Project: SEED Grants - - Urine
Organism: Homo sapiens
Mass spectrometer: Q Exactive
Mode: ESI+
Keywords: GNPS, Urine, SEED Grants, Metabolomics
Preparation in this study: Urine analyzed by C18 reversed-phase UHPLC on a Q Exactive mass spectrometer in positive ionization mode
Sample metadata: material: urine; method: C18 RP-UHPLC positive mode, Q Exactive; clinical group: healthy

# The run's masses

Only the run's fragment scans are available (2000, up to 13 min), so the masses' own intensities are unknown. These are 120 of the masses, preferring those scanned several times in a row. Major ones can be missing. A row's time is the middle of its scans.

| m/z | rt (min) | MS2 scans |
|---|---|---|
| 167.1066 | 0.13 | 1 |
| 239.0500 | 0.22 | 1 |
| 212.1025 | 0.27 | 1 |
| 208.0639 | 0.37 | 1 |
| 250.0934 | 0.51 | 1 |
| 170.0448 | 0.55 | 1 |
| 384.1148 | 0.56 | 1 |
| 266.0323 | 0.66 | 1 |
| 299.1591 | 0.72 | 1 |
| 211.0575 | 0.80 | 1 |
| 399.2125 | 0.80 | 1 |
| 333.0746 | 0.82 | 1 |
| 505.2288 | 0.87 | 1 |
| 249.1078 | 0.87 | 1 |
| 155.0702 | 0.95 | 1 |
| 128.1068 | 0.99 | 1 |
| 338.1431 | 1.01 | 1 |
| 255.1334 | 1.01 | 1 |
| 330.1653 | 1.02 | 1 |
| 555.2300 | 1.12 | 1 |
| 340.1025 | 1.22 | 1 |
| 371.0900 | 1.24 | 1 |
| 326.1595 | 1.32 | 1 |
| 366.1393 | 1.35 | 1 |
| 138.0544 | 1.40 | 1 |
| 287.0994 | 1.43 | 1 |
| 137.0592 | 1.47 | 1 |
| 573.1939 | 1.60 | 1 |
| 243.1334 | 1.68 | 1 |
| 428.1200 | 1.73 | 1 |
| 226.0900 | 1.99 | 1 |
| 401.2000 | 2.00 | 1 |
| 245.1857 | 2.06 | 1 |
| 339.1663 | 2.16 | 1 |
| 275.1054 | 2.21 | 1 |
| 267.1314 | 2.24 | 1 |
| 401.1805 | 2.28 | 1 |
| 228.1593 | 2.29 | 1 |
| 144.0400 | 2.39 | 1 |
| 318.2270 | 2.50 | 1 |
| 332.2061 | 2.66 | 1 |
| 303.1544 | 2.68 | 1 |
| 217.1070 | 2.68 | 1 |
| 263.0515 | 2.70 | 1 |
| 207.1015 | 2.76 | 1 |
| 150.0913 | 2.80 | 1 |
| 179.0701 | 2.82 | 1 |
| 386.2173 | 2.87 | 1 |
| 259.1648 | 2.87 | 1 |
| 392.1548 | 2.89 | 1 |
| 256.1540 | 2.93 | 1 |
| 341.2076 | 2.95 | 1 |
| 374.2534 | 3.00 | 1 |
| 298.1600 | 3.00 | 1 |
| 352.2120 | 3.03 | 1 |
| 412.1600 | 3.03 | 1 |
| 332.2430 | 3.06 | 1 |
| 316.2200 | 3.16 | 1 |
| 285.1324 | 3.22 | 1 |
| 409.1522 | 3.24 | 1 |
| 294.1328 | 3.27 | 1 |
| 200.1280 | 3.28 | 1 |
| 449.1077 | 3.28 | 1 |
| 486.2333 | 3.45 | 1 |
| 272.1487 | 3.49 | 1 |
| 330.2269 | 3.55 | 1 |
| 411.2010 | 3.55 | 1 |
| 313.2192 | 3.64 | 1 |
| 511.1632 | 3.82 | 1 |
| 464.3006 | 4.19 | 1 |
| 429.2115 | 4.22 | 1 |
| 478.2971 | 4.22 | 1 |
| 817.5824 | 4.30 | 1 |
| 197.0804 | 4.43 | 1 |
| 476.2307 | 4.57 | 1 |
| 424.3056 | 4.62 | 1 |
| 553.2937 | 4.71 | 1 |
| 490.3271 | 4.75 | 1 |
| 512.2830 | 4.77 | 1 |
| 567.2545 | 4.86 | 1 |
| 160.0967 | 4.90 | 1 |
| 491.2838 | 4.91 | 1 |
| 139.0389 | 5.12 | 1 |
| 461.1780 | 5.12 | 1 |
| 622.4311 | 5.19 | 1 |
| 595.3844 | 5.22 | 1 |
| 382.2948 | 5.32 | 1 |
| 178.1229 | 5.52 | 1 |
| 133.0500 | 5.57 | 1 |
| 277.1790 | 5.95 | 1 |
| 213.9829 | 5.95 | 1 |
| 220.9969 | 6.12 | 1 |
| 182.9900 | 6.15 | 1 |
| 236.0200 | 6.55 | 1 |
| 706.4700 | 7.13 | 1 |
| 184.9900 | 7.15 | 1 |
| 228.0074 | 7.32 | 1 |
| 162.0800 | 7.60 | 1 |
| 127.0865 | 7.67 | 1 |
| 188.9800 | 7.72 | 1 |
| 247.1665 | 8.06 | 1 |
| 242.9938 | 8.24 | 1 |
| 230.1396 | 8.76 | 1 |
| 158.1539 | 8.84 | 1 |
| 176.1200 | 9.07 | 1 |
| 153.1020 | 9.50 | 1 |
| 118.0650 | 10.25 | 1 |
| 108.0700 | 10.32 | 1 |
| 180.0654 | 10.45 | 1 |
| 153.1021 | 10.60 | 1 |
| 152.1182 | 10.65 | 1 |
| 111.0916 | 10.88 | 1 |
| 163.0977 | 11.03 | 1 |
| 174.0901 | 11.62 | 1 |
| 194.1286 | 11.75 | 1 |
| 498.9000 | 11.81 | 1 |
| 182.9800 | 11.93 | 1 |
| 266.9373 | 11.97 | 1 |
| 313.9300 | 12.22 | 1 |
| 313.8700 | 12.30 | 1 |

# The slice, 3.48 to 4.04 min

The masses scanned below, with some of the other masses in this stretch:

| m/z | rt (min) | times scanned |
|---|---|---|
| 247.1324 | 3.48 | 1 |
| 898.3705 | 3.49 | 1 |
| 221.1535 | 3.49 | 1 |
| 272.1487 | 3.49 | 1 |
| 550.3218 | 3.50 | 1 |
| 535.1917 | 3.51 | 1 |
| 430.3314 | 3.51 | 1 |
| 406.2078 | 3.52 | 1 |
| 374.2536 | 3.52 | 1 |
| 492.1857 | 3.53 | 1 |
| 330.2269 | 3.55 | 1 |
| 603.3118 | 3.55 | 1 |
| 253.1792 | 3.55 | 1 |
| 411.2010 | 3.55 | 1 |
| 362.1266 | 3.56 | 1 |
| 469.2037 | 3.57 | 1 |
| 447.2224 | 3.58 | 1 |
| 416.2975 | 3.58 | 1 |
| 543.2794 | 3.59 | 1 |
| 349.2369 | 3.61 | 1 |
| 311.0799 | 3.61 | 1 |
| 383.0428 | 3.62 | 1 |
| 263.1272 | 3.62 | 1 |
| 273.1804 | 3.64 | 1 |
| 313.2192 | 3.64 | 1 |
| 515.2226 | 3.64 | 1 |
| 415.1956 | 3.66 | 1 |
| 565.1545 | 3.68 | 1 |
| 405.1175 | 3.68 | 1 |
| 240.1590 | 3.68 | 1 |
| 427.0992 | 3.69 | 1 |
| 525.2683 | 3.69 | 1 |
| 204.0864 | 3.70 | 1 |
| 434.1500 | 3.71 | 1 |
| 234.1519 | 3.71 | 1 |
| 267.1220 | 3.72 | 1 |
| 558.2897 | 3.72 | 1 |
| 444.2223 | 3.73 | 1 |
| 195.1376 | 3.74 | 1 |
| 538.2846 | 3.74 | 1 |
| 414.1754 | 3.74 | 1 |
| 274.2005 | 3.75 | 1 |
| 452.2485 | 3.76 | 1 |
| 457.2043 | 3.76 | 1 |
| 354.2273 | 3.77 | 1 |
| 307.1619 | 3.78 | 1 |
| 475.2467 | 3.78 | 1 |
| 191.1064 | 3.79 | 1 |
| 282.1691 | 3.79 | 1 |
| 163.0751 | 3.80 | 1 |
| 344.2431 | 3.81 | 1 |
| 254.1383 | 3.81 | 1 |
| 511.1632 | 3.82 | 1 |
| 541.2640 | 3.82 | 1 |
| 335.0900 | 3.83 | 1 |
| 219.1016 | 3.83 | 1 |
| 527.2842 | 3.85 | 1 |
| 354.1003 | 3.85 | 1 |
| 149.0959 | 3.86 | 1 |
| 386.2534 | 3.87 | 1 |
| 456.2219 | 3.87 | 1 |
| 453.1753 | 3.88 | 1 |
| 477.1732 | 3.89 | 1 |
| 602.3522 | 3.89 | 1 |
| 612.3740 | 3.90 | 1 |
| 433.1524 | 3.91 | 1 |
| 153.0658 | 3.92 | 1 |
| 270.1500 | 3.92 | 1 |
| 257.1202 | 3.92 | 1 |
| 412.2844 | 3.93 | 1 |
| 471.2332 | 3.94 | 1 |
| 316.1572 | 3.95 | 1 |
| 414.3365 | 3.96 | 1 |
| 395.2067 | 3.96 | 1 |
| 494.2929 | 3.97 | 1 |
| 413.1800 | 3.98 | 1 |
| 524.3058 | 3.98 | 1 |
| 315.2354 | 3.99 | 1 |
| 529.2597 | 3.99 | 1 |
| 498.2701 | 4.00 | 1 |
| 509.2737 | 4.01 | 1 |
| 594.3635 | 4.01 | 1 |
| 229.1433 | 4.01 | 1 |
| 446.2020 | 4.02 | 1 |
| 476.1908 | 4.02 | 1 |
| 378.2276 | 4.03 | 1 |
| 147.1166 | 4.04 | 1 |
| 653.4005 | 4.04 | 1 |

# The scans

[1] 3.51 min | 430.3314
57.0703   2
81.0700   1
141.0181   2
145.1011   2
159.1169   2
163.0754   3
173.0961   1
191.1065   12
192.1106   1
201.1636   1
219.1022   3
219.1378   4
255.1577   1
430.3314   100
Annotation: Ion formula C27H44NO3+; adduct and structure open.
Annotated peaks: m/z 430.3314 precursor | m/z 219.1378 C14H19O2+ | m/z 219.1022 C13H15O3+ | m/z 201.1636 C15H21+ | m/z 191.1065 C12H15O2+ | m/z 173.0961 C12H13O+ | m/z 163.0754 C10H11O2+ | m/z 159.1169 C12H15+ | m/z 145.1011 C11H13+ | m/z 81.0700 C6H9+ | m/z 57.0703 C4H9+

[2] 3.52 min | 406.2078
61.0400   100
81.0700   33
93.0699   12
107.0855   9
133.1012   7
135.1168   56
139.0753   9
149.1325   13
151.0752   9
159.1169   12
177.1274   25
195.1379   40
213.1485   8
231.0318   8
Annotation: Ion C18H32NO9+, likely [M+NH4]+ of C18H28O9; structure open.
Annotated peaks: m/z 213.1485 C12H21O3+ (loss of C6H11NO6) | m/z 195.1379 C12H19O2+ | m/z 177.1274 C12H17O+ | m/z 159.1169 C12H15+ | m/z 151.0752 C9H11O2+ | m/z 149.1325 C11H17+ | m/z 139.0753 C8H11O2+ | m/z 135.1168 C10H15+ | m/z 133.1012 C10H13+ | m/z 107.0855 C8H11+ | m/z 93.0699 C7H9+ | m/z 81.0700 C6H9+

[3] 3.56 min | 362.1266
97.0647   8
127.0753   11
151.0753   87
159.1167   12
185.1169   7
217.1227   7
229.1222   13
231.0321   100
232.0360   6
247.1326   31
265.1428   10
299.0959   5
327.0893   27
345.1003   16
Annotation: Ion C15H24NO7S+, likely [M+NH4]+ of C15H20O7S; structure open.
Candidates for C15H20O7S [M+NH4]+, with the chance of each: 0.49 gamma-CEHC sulfate, Cc1c(OS(=O)(=O)O)cc2c(c1C)OC(C)(CCC(=O)O)CC2 | 0.03 CC1(CCC(=O)O)CCc2cccc(CCOS(=O)(=O)O)c2O1 | 0.48 other
Annotated peaks: m/z 345.1003 C15H21O7S+ (loss of NH3) | m/z 327.0893 C15H19O6S+ (loss of H2O + NH3) | m/z 299.0959 C14H19O5S+ (loss of CH5NO2) | m/z 265.1428 C15H21O4+ (loss of H3NO3S) | m/z 231.0321 C9H11O5S+ (loss of C6H13NO2) | m/z 217.1227 C14H17O2+ | m/z 185.1169 C10H17O3+ (loss of C5H7NO4S) | m/z 159.1167 C12H15+ | m/z 151.0753 C9H11O2+ | m/z 127.0753 C7H11O2+ | m/z 97.0647 C6H9O+

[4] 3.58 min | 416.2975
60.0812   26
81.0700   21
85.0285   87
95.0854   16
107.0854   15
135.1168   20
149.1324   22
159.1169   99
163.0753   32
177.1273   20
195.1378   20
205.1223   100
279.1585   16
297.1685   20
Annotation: By mass alone: 159.1169 C12H15+, 149.1324 C11H17+, 135.1168 C10H15+, 107.0854 C8H11+, 95.0854 C7H11+, 85.0285 C4H5O2+, 81.0700 C6H9+, 60.0812 C3H10N+.

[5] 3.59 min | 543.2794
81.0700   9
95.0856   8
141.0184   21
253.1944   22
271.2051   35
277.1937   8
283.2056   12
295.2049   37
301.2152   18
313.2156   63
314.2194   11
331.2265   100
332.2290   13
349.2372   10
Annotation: Ion C27H43O11+, likely [M+H]+ of C27H42O11; structure open. Likely class: Steroids and steroid derivatives.
Candidates for C27H42O11 [M+H]+, with the chance of each: 0.16 CC12CCC(OC3OC(C(=O)O)C(O)C(O)C3O)CC1CCC1C2C(=O)CC2(C)C1CCC2(O)C(O)CO | 0.07 Cortolone-3-glucuronide, CC12CC(OC3OC(C(=O)O)C(O)C(O)C3O)CCC1CCC1C2C(=O)CC2(C)C1CCC2(O)C(O)CO | 0.04 CC12CCC(O)CC1CCC1C2C(O)CC2(C)C1CCC2(O)C(=O)COC1OC(C(=O)O)C(O)C(O)C1O | 0.73 other
Annotated peaks: m/z 349.2372 C21H33O4+ (loss of C6H10O7) | m/z 331.2265 C21H31O3+ | m/z 313.2156 C21H29O2+ | m/z 301.2152 C20H29O2+ | m/z 295.2049 C21H27O+ | m/z 283.2056 C20H27O+ | m/z 277.1937 C21H25+ | m/z 271.2051 C19H27O+ | m/z 253.1944 C19H25+ | m/z 141.0184 C6H5O4+ | m/z 95.0856 C7H11+ | m/z 81.0700 C6H9+

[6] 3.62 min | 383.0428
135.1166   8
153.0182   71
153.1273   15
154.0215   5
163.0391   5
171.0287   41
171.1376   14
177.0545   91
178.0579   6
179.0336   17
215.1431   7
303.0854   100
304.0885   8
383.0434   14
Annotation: Ion C16H15O9S+, likely [M+H]+ of C16H14O9S; structure open.
Candidates for C16H14O9S [M+H]+, with the chance of each: 0.08 hesperetin 3'-O-sulfate, COc1ccc(C2CC(=O)c3c(O)cc(O)cc3O2)cc1OS(=O)(=O)O | 0.03 Hesperetin 5-sulfate, COc1ccc(C2CC(=O)c3c(cc(O)cc3OS(=O)(=O)O)O2)cc1O | 0.03 COc1ccc(C=CC(=O)c2c(O)cc(O)cc2O)cc1OS(=O)(=O)O | 0.86 other
Annotated peaks: m/z 383.0434 precursor | m/z 303.0854 C16H15O6+ (loss of SO3) | m/z 179.0336 C9H7O4+ | m/z 177.0545 C10H9O3+ | m/z 171.0287 C7H7O5+ | m/z 163.0391 C9H7O3+ | m/z 153.0182 C7H5O4+

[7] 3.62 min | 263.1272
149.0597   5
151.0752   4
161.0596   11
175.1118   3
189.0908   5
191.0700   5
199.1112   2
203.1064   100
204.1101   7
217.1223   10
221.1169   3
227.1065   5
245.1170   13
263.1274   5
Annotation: Ion formula C15H19O4+; adduct and structure open.
Annotated peaks: m/z 263.1274 precursor | m/z 245.1170 C15H17O3+ (loss of H2O) | m/z 227.1065 C15H15O2+ (loss of 2 H2O) | m/z 217.1223 C14H17O2+ (loss of CH2O2) | m/z 203.1064 C13H15O2+ (loss of C2H4O2) | m/z 191.0700 C11H11O3+ (loss of C4H8O) | m/z 189.0908 C12H13O2+ (loss of C3H6O2) | m/z 161.0596 C10H9O2+ (loss of C5H10O2) | m/z 149.0597 C9H9O2+ (loss of C6H10O2)

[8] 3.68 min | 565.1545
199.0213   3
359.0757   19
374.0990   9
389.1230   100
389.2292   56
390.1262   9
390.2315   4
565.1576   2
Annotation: Ion C26H29O14+, likely [M+H]+ of C26H28O14; structure open. Likely class: Flavonoids.
Annotated peaks: m/z 565.1576 precursor | m/z 389.1230 C20H21O8+ (loss of C6H8O6) | m/z 359.0757 C18H15O8+

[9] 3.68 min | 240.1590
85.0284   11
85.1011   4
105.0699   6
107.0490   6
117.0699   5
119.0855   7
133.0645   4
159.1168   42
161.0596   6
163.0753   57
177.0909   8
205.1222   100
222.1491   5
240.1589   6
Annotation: Ion formula C13H22NO3+; adduct and structure open. Likely class: Phenylpropanoic acids.
Annotated peaks: m/z 240.1589 precursor | m/z 222.1491 C13H20NO2+ (loss of H2O) | m/z 205.1222 C13H17O2+ (loss of H2O + NH3) | m/z 177.0909 C11H13O2+ | m/z 163.0753 C10H11O2+ | m/z 159.1168 C12H15+ | m/z 119.0855 C9H11+ (loss of C4H11NO3) | m/z 117.0699 C9H9+ | m/z 107.0490 C7H7O+ (loss of C6H15NO2) | m/z 105.0699 C8H9+ (loss of C5H13NO3) | m/z 85.1011 C6H13+ (loss of C7H9NO3) | m/z 85.0284 C4H5O2+ (loss of C9H17NO)

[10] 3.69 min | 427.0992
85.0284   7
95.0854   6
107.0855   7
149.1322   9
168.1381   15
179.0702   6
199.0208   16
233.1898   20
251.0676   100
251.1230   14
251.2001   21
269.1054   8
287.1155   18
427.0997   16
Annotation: Ion C20H20NaO9+, likely [M+Na]+ of C20H20O9; structure open.
Candidates for C20H20O9 [M+Na]+, with the chance of each: 0.14 Resveratrol-3-O-glucuronide, O=C(O)C1OC(Oc2cc(O)cc(C=Cc3ccc(O)cc3)c2)C(O)C(O)C1O | 0.07 Resveratrol 4'-O-glucuronide, O=C(O)C1OC(Oc2ccc(C=Cc3cc(O)cc(O)c3)cc2)C(O)C(O)C1O | 0.79 other
Annotated peaks: m/z 427.0997 precursor | m/z 251.0676 C14H12NaO3+ (loss of C6H8O6) | m/z 199.0208 C6H8NaO6+ | m/z 179.0702 C10H11O3+ | m/z 107.0855 C8H11+ | m/z 95.0854 C7H11+ | m/z 85.0284 C4H5O2+

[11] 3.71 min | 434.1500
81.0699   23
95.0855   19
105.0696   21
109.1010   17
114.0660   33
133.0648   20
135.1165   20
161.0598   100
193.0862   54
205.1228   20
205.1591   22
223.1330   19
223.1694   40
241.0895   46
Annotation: By mass alone: 135.1165 C10H15+, 114.0660 C4H8N3O+, 109.1010 C8H13+, 105.0696 C8H9+, 95.0855 C7H11+, 81.0699 C6H9+.

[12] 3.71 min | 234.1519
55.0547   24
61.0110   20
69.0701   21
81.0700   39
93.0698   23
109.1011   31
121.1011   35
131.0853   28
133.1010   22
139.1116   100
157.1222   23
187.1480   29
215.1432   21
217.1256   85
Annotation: Ion formula probably C11H24NO2S+.
Annotated peaks: m/z 217.1256 C11H21O2S+ (loss of NH3) | m/z 157.1222 C9H17O2+ (loss of C2H7NS) | m/z 139.1116 C9H15O+ | m/z 133.1010 C10H13+ | m/z 121.1011 C9H13+ | m/z 109.1011 C8H13+ | m/z 93.0698 C7H9+ | m/z 81.0700 C6H9+ | m/z 69.0701 C5H9+ (loss of C6H15NO2S) | m/z 61.0110 C2H5S+ (loss of C9H19NO2) | m/z 55.0547 C4H7+ (loss of C7H17NO2S)

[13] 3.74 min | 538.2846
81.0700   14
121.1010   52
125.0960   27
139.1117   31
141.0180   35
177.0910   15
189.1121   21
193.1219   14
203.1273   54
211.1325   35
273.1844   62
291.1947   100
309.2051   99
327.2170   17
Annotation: Ion C24H44NO12+, likely [M+NH4]+ of C24H40O12; structure open.
Annotated peaks: m/z 327.2170 C18H31O5+ | m/z 309.2051 C18H29O4+ | m/z 291.1947 C18H27O3+ | m/z 273.1844 C18H25O2+ | m/z 211.1325 C12H19O3+ | m/z 203.1273 C10H19O4+ | m/z 193.1219 C12H17O2+ | m/z 189.1121 C9H17O4+ | m/z 177.0910 C11H13O2+ | m/z 141.0180 C6H5O4+ | m/z 139.1117 C9H15O+ | m/z 125.0960 C8H13O+ | m/z 121.1010 C9H13+ | m/z 81.0700 C6H9+

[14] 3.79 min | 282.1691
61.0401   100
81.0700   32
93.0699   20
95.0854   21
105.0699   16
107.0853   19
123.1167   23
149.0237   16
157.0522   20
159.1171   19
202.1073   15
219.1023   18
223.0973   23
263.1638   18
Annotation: Ion formula probably C15H24NO4+.
Annotated peaks: m/z 223.0973 C12H15O4+ (loss of C3H9N) | m/z 219.1023 C13H15O3+ | m/z 202.1073 C9H16NO4+ (loss of C6H8) | m/z 159.1171 C12H15+ (loss of C3H9NO4) | m/z 149.0237 C8H5O3+ | m/z 123.1167 C9H15+ (loss of C6H9NO4) | m/z 107.0853 C8H11+ (loss of C7H13NO4) | m/z 105.0699 C8H9+ (loss of C7H15NO4) | m/z 95.0854 C7H11+ (loss of C8H13NO4) | m/z 93.0699 C7H9+ (loss of C8H15NO4) | m/z 81.0700 C6H9+

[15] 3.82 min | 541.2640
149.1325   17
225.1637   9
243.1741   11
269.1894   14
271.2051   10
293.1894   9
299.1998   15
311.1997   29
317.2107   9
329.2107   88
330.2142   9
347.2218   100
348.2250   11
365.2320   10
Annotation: [M+H]+ of C27H40O11; a weak lead is CC12CCC(OC3OC(C(=O)O)C(O)C(O)C3O)CC1CCC1C2C(=O)CC2(C)C1CCC2(O)C(=O)CO or something close to it. Likely class: Steroids and steroid derivatives.
Candidates for C27H40O11 [M+H]+, with the chance of each: 0.33 CC12CCC(OC3OC(C(=O)O)C(O)C(O)C3O)CC1CCC1C2C(=O)CC2(C)C1CCC2(O)C(=O)CO | 0.23 CC12CCC(O)CC1CCC1C2C(=O)CC2(C)C1CCC2(O)C(=O)COC1OC(C(=O)O)C(O)C(O)C1O | 0.44 other
Annotated peaks: m/z 365.2320 C21H33O5+ (loss of C6H8O6) | m/z 347.2218 C21H31O4+ (loss of C6H10O7) | m/z 329.2107 C21H29O3+ | m/z 317.2107 C20H29O3+ | m/z 311.1997 C21H27O2+ | m/z 299.1998 C20H27O2+ | m/z 293.1894 C21H25O+ | m/z 271.2051 C19H27O+ | m/z 269.1894 C19H25O+ | m/z 243.1741 C17H23O+ | m/z 225.1637 C17H21+ | m/z 149.1325 C11H17+

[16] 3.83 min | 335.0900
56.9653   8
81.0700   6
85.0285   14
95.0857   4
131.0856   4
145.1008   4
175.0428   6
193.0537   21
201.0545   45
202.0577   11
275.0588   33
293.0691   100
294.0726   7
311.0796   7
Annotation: Likely metal adduct ion.

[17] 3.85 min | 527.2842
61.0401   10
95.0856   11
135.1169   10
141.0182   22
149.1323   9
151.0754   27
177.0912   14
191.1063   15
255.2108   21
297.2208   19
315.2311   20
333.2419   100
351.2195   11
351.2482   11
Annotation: Ion C27H43O10+, likely [M+H]+ of C27H42O10; structure open. Likely class: Steroids and steroid derivatives.
Candidates for C27H42O10 [M+H]+, with the chance of each: 0.08 CC12CC(=O)C3C(CCC4CC(OC5OC(C(=O)O)C(O)C(O)C5O)CCC43C)C1CCC2C(O)CO | 0.04 CC12CCC(O)CC1CCC1C2CCC2(C)C1CCC2(O)C(=O)COC1OC(C(=O)O)C(O)C(O)C1O | 0.88 other
Annotated peaks: m/z 333.2419 C21H33O3+ (loss of C6H10O7) | m/z 315.2311 C21H31O2+ | m/z 297.2208 C21H29O+ | m/z 255.2108 C19H27+ | m/z 191.1063 C12H15O2+ | m/z 177.0912 C11H13O2+ | m/z 151.0754 C9H11O2+ | m/z 149.1323 C11H17+ | m/z 141.0182 C6H5O4+ | m/z 135.1169 C10H15+ | m/z 95.0856 C7H11+

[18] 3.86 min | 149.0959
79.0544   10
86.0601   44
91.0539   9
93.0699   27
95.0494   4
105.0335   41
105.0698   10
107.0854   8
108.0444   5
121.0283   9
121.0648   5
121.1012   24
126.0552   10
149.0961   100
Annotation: Ion formula C10H13O+; adduct and structure open.
Annotated peaks: m/z 149.0961 precursor | m/z 121.1012 C9H13+ (loss of CO) | m/z 121.0648 C8H9O+ (loss of C2H4) | m/z 107.0854 C8H11+ (loss of C2H2O) | m/z 105.0698 C8H9+ (loss of C2H4O) | m/z 105.0335 C7H5O+ (loss of C3H8) | m/z 95.0494 C6H7O+ (loss of C4H6) | m/z 93.0699 C7H9+ (loss of C3H4O) | m/z 91.0539 C7H7+ (loss of C3H6O) | m/z 79.0544 C6H7+ (loss of C4H6O)

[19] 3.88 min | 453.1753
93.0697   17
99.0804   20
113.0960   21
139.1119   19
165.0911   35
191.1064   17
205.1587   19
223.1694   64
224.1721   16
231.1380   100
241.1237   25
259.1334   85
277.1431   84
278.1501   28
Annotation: Ion C22H29O10+, likely [M+H]+ of C22H28O10; structure open.
Annotated peaks: m/z 278.1501 C16H22O4+• | m/z 277.1431 C16H21O4+ (loss of C6H8O6) | m/z 259.1334 C16H19O3+ (loss of C6H10O7) | m/z 231.1380 C15H19O2+ | m/z 223.1694 C14H23O2+ | m/z 205.1587 C14H21O+ | m/z 191.1064 C12H15O2+ | m/z 165.0911 C10H13O2+ | m/z 139.1119 C9H15O+ | m/z 113.0960 C7H13O+ | m/z 99.0804 C6H11O+ | m/z 93.0697 C7H9+

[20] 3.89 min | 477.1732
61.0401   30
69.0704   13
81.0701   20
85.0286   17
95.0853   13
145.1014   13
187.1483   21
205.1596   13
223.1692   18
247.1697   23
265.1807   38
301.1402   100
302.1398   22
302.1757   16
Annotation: Ion C22H30NaO10+, likely [M+Na]+ of C22H30O10; structure open.
Annotated peaks: m/z 301.1402 C16H22NaO4+ (loss of C6H8O6) | m/z 265.1807 C16H25O3+ | m/z 247.1697 C16H23O2+ | m/z 223.1692 C14H23O2+ | m/z 205.1596 C14H21O+ | m/z 187.1483 C14H19+ | m/z 145.1014 C11H13+ | m/z 95.0853 C7H11+ | m/z 85.0286 C4H5O2+ | m/z 81.0701 C6H9+ | m/z 69.0704 C5H9+

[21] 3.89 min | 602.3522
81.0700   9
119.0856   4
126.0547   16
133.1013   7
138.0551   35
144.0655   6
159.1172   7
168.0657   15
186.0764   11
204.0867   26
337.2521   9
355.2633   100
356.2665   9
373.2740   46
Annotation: Ion formula C30H52NO11+; adduct and structure open. Likely class: Steroids and steroid derivatives.
Annotated peaks: m/z 373.2740 C24H37O3+ | m/z 204.0867 C8H14NO5+ | m/z 186.0764 C8H12NO4+ | m/z 168.0657 C8H10NO3+ | m/z 159.1172 C12H15+ | m/z 133.1013 C10H13+ | m/z 81.0700 C6H9+

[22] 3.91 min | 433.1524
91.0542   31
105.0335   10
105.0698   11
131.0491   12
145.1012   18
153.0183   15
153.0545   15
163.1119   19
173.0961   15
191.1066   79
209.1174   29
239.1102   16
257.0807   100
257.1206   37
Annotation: Neutral losses: C6H8O6 to 257.1206. By mass alone: 163.1119 C11H15O+, 153.0545 C8H9O3+, 145.1012 C11H13+, 105.0698 C8H9+, 91.0542 C7H7+. Formula candidates: C21H26N2O6P+, score 0.16.

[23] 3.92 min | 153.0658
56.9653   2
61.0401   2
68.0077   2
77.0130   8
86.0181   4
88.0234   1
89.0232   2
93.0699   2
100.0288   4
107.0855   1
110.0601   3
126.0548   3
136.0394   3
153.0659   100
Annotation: Likely N1-Methyl-2-pyridone-5-carboxamide, Cn1cc(C(N)=O)ccc1=O (C7H8N2O2, [M+H]+).

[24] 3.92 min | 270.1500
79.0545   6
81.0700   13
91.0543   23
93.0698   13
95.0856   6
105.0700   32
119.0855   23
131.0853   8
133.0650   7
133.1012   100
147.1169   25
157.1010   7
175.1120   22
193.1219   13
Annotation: Ion formula probably C17H20NO2+. Another ion of the same compound would help confirm this.
Annotated peaks: m/z 193.1219 C12H17O2+ (loss of C5H3N) | m/z 175.1120 C12H15O+ (loss of C5H5NO) | m/z 157.1010 C12H13+ (loss of C5H7NO2) | m/z 147.1169 C11H15+ (loss of C6H5NO2) | m/z 133.1012 C10H13+ (loss of C7H7NO2) | m/z 133.0650 C9H9O+ (loss of C8H11NO) | m/z 131.0853 C10H11+ (loss of C7H9NO2) | m/z 119.0855 C9H11+ (loss of C8H9NO2) | m/z 105.0700 C8H9+ (loss of C9H11NO2) | m/z 95.0856 C7H11+ (loss of C10H9NO2) | m/z 93.0698 C7H9+ (loss of C10H11NO2) | m/z 91.0543 C7H7+ (loss of C10H13NO2) | m/z 81.0700 C6H9+ (loss of C11H11NO2) | m/z 79.0545 C6H7+ (loss of C11H13NO2)

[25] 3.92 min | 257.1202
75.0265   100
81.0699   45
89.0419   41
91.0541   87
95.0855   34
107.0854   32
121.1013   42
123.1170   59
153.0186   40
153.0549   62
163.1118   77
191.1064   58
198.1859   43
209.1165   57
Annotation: Ion formula probably C13H21O3S+.
Candidates for C13H20O3S [M+H]+, with the chance of each: 0.05 CSC(=O)CC1(C)CCC2C(C1)OC(=O)C2C | 0.03 CC=CS(=O)(=O)CC12CCC(CC1=O)C2(C)C | 0.03 C=CCS(=O)(=O)CC12CCC(CC1=O)C2(C)C | 0.89 other
Annotated peaks: m/z 209.1165 C12H17O3+ (loss of CH4S) | m/z 191.1064 C12H15O2+ | m/z 163.1118 C11H15O+ (loss of C2H6O2S) | m/z 153.0549 C8H9O3+ (loss of C5H12S) | m/z 123.1170 C9H15+ (loss of C4H6O3S) | m/z 121.1013 C9H13+ (loss of C4H8O3S) | m/z 107.0854 C8H11+ (loss of C5H10O3S) | m/z 95.0855 C7H11+ (loss of C6H10O3S) | m/z 91.0541 C7H7+ (loss of C6H14O3S) | m/z 89.0419 C4H9S+ (loss of C9H12O3) | m/z 81.0699 C6H9+ (loss of C7H12O3S) | m/z 75.0265 C3H7S+ (loss of C10H14O3)

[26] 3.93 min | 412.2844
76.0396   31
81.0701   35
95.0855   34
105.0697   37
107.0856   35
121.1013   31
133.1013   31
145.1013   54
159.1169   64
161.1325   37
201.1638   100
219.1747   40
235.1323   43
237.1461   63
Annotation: Ion C26H38NO3+, likely [M+H-2H2O]+ of C26H41NO5; structure open.
Annotated peaks: m/z 235.1323 C14H19O3+ (loss of C12H19N) | m/z 219.1747 C15H23O+ (loss of C11H15NO2) | m/z 201.1638 C15H21+ | m/z 161.1325 C12H17+ | m/z 159.1169 C12H15+ | m/z 145.1013 C11H13+ | m/z 133.1013 C10H13+ | m/z 121.1013 C9H13+ | m/z 107.0856 C8H11+ | m/z 105.0697 C8H9+ | m/z 95.0855 C7H11+ | m/z 81.0701 C6H9+ | m/z 76.0396 C2H6NO2+

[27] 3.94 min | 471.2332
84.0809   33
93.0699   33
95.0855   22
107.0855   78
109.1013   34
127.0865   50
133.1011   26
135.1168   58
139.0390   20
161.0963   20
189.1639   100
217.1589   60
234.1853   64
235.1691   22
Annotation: Formula candidates: C22H35N2O9+, score 0.63. Under C22H35N2O9+: fragments: 235.1691 C15H23O2+, 234.1853 C15H24NO+, 217.1589 C15H21O+, 189.1639 C14H21+, 161.0963 C11H13O+, 139.0390 C7H7O3+, 135.1168 C10H15+, 133.1011 C10H13+, 127.0865 C6H11N2O+, 109.1013 C8H13+, 107.0855 C8H11+, 95.0855 C7H11+, 93.0699 C7H9+, 84.0809 C5H10N+.

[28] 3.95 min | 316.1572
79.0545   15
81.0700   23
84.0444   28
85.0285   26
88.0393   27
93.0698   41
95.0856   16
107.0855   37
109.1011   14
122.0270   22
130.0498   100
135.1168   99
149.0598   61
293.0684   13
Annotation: Ion formula probably C15H26NO4S+. A better scan would help confirm this.
Annotated peaks: m/z 149.0598 C9H9O2+ | m/z 135.1168 C10H15+ (loss of C5H11NO4S) | m/z 130.0498 C5H8NO3+ (loss of C10H18OS) | m/z 122.0270 C3H8NO2S+ (loss of C12H18O2) | m/z 109.1011 C8H13+ | m/z 107.0855 C8H11+ | m/z 95.0856 C7H11+ | m/z 93.0698 C7H9+ | m/z 88.0393 C3H6NO2+ | m/z 85.0285 C4H5O2+ | m/z 84.0444 C4H6NO+ | m/z 81.0700 C6H9+ | m/z 79.0545 C6H7+

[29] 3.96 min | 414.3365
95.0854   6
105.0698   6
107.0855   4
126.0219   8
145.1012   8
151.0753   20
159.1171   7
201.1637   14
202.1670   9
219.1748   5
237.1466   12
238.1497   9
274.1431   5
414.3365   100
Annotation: Ion formula probably C27H44NO2+. May be an in-source fragment.
Annotated peaks: m/z 414.3365 precursor | m/z 219.1748 C15H23O+ (loss of C12H21NO) | m/z 201.1637 C15H21+ | m/z 159.1171 C12H15+ | m/z 151.0753 C9H11O2+ | m/z 145.1012 C11H13+ | m/z 107.0855 C8H11+ | m/z 105.0698 C8H9+ | m/z 95.0854 C7H11+

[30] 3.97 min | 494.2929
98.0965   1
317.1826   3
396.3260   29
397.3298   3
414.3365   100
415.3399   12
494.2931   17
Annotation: Ion C27H44NO5S+, likely [M+H]+ of C27H43NO5S; structure open.
Annotated peaks: m/z 494.2931 precursor | m/z 414.3365 C27H44NO2+ (loss of SO3) | m/z 396.3260 C27H42NO+ (loss of H2O4S)

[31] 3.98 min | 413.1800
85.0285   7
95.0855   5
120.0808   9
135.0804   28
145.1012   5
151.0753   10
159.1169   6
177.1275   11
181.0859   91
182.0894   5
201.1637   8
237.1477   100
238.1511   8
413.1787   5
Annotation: Neutral losses: C6H8O6 to 237.1477. Formula candidates: C20H29O9+, score 0.83. The first would be C20H28O9 as [M+H]+. Under C20H29O9+: assigned ions: 237.1477 C14H21O3+, 201.1637 C15H21+, 181.0859 C10H13O3+, 177.1275 C12H17O+, 159.1169 C12H15+, 151.0753 C9H11O2+, 145.1012 C11H13+, 135.0804 C9H11O+, 95.0855 C7H11+, 85.0285 C4H5O2+.

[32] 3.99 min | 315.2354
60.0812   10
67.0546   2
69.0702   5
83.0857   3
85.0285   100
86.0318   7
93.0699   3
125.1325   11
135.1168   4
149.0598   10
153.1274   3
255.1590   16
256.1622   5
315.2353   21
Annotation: Ion formula C17H32NO4+; adduct and structure open. Likely class: Fatty Acyls. The selected precursor is its M+1 isotope peak.

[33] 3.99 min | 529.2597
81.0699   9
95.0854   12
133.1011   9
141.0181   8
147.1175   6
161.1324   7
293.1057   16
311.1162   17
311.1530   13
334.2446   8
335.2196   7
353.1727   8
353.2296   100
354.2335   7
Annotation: Ion formula probably C24H42NaO11+. Another ion of the same compound would help confirm this.
Annotated peaks: m/z 353.2296 C18H34NaO5+ (loss of C6H8O6) | m/z 335.2196 C18H32NaO4+ (loss of C6H10O7) | m/z 161.1324 C12H17+ | m/z 147.1175 C11H15+ | m/z 141.0181 C6H5O4+ | m/z 133.1011 C10H13+ | m/z 95.0854 C7H11+ | m/z 81.0699 C6H9+

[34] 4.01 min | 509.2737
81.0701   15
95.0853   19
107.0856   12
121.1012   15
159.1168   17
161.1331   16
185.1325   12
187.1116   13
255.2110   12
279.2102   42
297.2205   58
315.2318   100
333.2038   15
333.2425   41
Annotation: Ion formula probably C27H41O9+.
Annotated peaks: m/z 333.2425 C21H33O3+ (loss of C6H8O6) | m/z 315.2318 C21H31O2+ (loss of C6H10O7) | m/z 297.2205 C21H29O+ | m/z 279.2102 C21H27+ | m/z 255.2110 C19H27+ | m/z 187.1116 C13H15O+ | m/z 185.1325 C14H17+ | m/z 161.1331 C12H17+ | m/z 159.1168 C12H15+ | m/z 121.1012 C9H13+ | m/z 107.0856 C8H11+ | m/z 95.0853 C7H11+ | m/z 81.0701 C6H9+

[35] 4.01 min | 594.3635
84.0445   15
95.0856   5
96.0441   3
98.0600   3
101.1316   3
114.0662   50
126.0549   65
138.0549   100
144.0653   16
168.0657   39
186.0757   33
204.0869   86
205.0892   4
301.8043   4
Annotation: [M+H]+ of C32H51NO9; a weak lead is CC(=O)NC1C(OC2C=C3CC(O)CCC3(C)C3CCC4(C)C(C(C)CCC(=O)O)CCC4C23)OC(CO)C(O)C1O or something close to it. Likely class: Steroids and steroid derivatives.
Candidates, with the chance of each: 0.34 CC(=O)NC1C(OC2C=C3CC(O)CCC3(C)C3CCC4(C)C(C(C)CCC(=O)O)CCC4C23)OC(CO)C(O)C1O as [M+H]+ | 0.08 CC(=O)NC1C(OC2CCC3(C)C(C2)C(O)C(O)C2C4CCC(C(C)CCC(=O)O)C4(C)CCC23)OC(CO)C(O)C1O as [M+H-H2O]+ | 0.58 other
Annotated peaks: m/z 204.0869 C8H14NO5+ | m/z 186.0757 C8H12NO4+ | m/z 168.0657 C8H10NO3+ | m/z 144.0653 C6H10NO3+ | m/z 138.0549 C7H8NO2+ | m/z 126.0549 C6H8NO2+ | m/z 95.0856 C7H11+ | m/z 84.0445 C4H6NO+

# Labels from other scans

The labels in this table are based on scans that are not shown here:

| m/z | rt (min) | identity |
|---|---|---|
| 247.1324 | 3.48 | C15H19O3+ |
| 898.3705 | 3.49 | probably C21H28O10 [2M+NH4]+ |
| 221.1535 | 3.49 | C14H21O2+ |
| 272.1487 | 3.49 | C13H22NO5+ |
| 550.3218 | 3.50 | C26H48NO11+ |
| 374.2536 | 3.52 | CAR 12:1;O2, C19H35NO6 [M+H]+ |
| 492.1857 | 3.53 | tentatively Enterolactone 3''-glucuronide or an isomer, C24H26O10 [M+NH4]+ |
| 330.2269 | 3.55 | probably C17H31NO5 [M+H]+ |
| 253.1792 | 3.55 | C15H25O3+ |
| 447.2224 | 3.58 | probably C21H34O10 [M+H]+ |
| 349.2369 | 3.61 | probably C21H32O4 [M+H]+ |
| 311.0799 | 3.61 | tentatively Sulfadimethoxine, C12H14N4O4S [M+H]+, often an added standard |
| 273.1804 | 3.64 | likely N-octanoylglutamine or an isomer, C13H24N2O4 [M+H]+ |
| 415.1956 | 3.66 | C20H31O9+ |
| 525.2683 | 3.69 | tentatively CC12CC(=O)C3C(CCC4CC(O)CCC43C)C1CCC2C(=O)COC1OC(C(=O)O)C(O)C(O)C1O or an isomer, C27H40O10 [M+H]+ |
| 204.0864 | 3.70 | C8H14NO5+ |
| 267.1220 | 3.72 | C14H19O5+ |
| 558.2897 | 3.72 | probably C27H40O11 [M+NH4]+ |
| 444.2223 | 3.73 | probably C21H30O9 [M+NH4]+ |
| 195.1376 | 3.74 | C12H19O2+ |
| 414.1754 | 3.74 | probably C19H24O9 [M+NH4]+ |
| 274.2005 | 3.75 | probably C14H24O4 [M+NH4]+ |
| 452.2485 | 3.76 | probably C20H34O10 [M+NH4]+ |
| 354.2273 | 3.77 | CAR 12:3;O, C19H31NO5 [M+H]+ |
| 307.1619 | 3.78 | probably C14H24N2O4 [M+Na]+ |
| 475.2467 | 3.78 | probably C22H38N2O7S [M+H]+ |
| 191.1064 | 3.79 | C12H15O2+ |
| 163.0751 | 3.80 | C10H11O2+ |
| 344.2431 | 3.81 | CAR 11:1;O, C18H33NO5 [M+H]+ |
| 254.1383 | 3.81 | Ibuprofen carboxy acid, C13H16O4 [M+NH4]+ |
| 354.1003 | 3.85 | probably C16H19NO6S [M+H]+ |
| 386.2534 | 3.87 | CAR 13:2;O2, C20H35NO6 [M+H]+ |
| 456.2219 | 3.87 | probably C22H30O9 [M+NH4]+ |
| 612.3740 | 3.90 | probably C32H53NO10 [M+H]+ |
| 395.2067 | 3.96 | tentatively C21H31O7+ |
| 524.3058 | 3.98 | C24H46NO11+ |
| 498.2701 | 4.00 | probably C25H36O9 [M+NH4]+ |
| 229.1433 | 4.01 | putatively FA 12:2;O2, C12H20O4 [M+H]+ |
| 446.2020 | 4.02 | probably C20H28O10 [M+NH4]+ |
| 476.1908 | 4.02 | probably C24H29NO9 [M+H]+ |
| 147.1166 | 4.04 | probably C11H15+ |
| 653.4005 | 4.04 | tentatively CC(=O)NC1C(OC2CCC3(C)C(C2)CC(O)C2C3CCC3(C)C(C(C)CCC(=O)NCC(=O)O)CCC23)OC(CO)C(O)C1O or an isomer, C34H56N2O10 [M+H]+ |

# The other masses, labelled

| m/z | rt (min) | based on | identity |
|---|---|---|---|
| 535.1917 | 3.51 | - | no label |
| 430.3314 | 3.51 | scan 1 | C27H44NO3+ |
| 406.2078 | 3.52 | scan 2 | probably C18H28O9 [M+NH4]+ |
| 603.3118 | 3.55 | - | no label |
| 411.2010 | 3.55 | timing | probably [M+H-2H2O]+ of the molecule that gives 447.2224 (C21H34O10) |
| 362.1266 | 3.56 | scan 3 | probably C15H20O7S [M+NH4]+ |
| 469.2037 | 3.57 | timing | probably [M+Na]+ of the molecule that gives 447.2224 (C21H34O10) |
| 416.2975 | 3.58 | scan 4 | no label |
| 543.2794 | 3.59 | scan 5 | probably C27H42O11 [M+H]+ |
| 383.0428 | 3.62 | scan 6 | probably C16H14O9S [M+H]+ |
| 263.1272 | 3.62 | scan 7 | C15H19O4+ |
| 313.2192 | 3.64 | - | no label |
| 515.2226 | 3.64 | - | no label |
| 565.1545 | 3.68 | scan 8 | probably C26H28O14 [M+H]+ |
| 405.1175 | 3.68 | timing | probably [M+H]+ of the molecule that gives 427.0992 (C20H20O9) |
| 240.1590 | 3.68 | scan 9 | C13H22NO3+ |
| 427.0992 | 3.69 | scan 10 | probably C20H20O9 [M+Na]+ |
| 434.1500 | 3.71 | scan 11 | no label |
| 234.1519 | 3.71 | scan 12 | tentatively C11H24NO2S+ |
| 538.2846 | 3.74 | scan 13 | probably C24H40O12 [M+NH4]+ |
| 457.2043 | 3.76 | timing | probably [M+Na]+ of the molecule that gives 452.2485 (C20H34O10) |
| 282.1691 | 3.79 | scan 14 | tentatively C15H24NO4+ |
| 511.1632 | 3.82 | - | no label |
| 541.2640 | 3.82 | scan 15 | tentatively CC12CCC(OC3OC(C(=O)O)C(O)C(O)C3O)CC1CCC1C2C(=O)CC2(C)C1CCC2(O)C(=O)CO or an isomer, C27H40O11 [M+H]+ |
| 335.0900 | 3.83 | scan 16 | probably a metal adduct ion |
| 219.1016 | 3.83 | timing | probably [M+H-H2O]+ of the molecule that gives 254.1383 (Ibuprofen carboxy acid) |
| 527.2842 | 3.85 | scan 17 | probably C27H42O10 [M+H]+ |
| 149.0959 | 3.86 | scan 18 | C10H13O+ |
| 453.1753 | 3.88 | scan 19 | probably C22H28O10 [M+H]+ |
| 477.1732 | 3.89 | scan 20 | probably C22H30O10 [M+Na]+ |
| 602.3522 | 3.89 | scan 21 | C30H52NO11+ |
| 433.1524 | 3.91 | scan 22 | no label |
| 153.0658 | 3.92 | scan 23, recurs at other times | likely N1-Methyl-2-pyridone-5-carboxamide, C7H8N2O2 [M+H]+ (perhaps background, or a peak's tail) |
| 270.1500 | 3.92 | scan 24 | tentatively C17H20NO2+ |
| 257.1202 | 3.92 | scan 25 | tentatively C13H21O3S+ |
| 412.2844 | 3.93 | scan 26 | probably C26H41NO5 [M+H-2H2O]+ |
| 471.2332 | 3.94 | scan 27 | no label |
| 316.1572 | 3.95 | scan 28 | tentatively C15H26NO4S+ |
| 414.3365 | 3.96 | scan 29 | tentatively C27H44NO2+ |
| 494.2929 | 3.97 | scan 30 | probably C27H43NO5S [M+H]+ |
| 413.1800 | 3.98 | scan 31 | no label |
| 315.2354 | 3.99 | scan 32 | perhaps an isotope peak of C17H32NO4+ |
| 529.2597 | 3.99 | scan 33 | tentatively C24H42NaO11+ |
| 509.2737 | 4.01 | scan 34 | tentatively C27H41O9+ |
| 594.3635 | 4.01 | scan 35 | tentatively CC(=O)NC1C(OC2C=C3CC(O)CCC3(C)C3CCC4(C)C(C(C)CCC(=O)O)CCC4C23)OC(CO)C(O)C1O or an isomer, C32H51NO9 [M+H]+ |
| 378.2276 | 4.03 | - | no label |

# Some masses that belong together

- At 3.58 min, 3 masses probably come from one molecule, C21H34O10: 447.2224 [M+H]+, 469.2037 [M+Na]+ and 411.2010 [M+H-2H2O]+.
- At 3.69 min, 2 masses probably come from one molecule, C20H20O9: 427.0992 [M+Na]+ and 405.1175 [M+H]+.
- At 3.76 min, 2 masses probably come from one molecule, C20H34O10: 452.2485 [M+NH4]+ and 457.2043 [M+Na]+.
- At 3.81 min, 2 masses probably come from one molecule, Ibuprofen carboxy acid (C13H16O4): 254.1383 [M+NH4]+ and 219.1016 [M+H-H2O]+.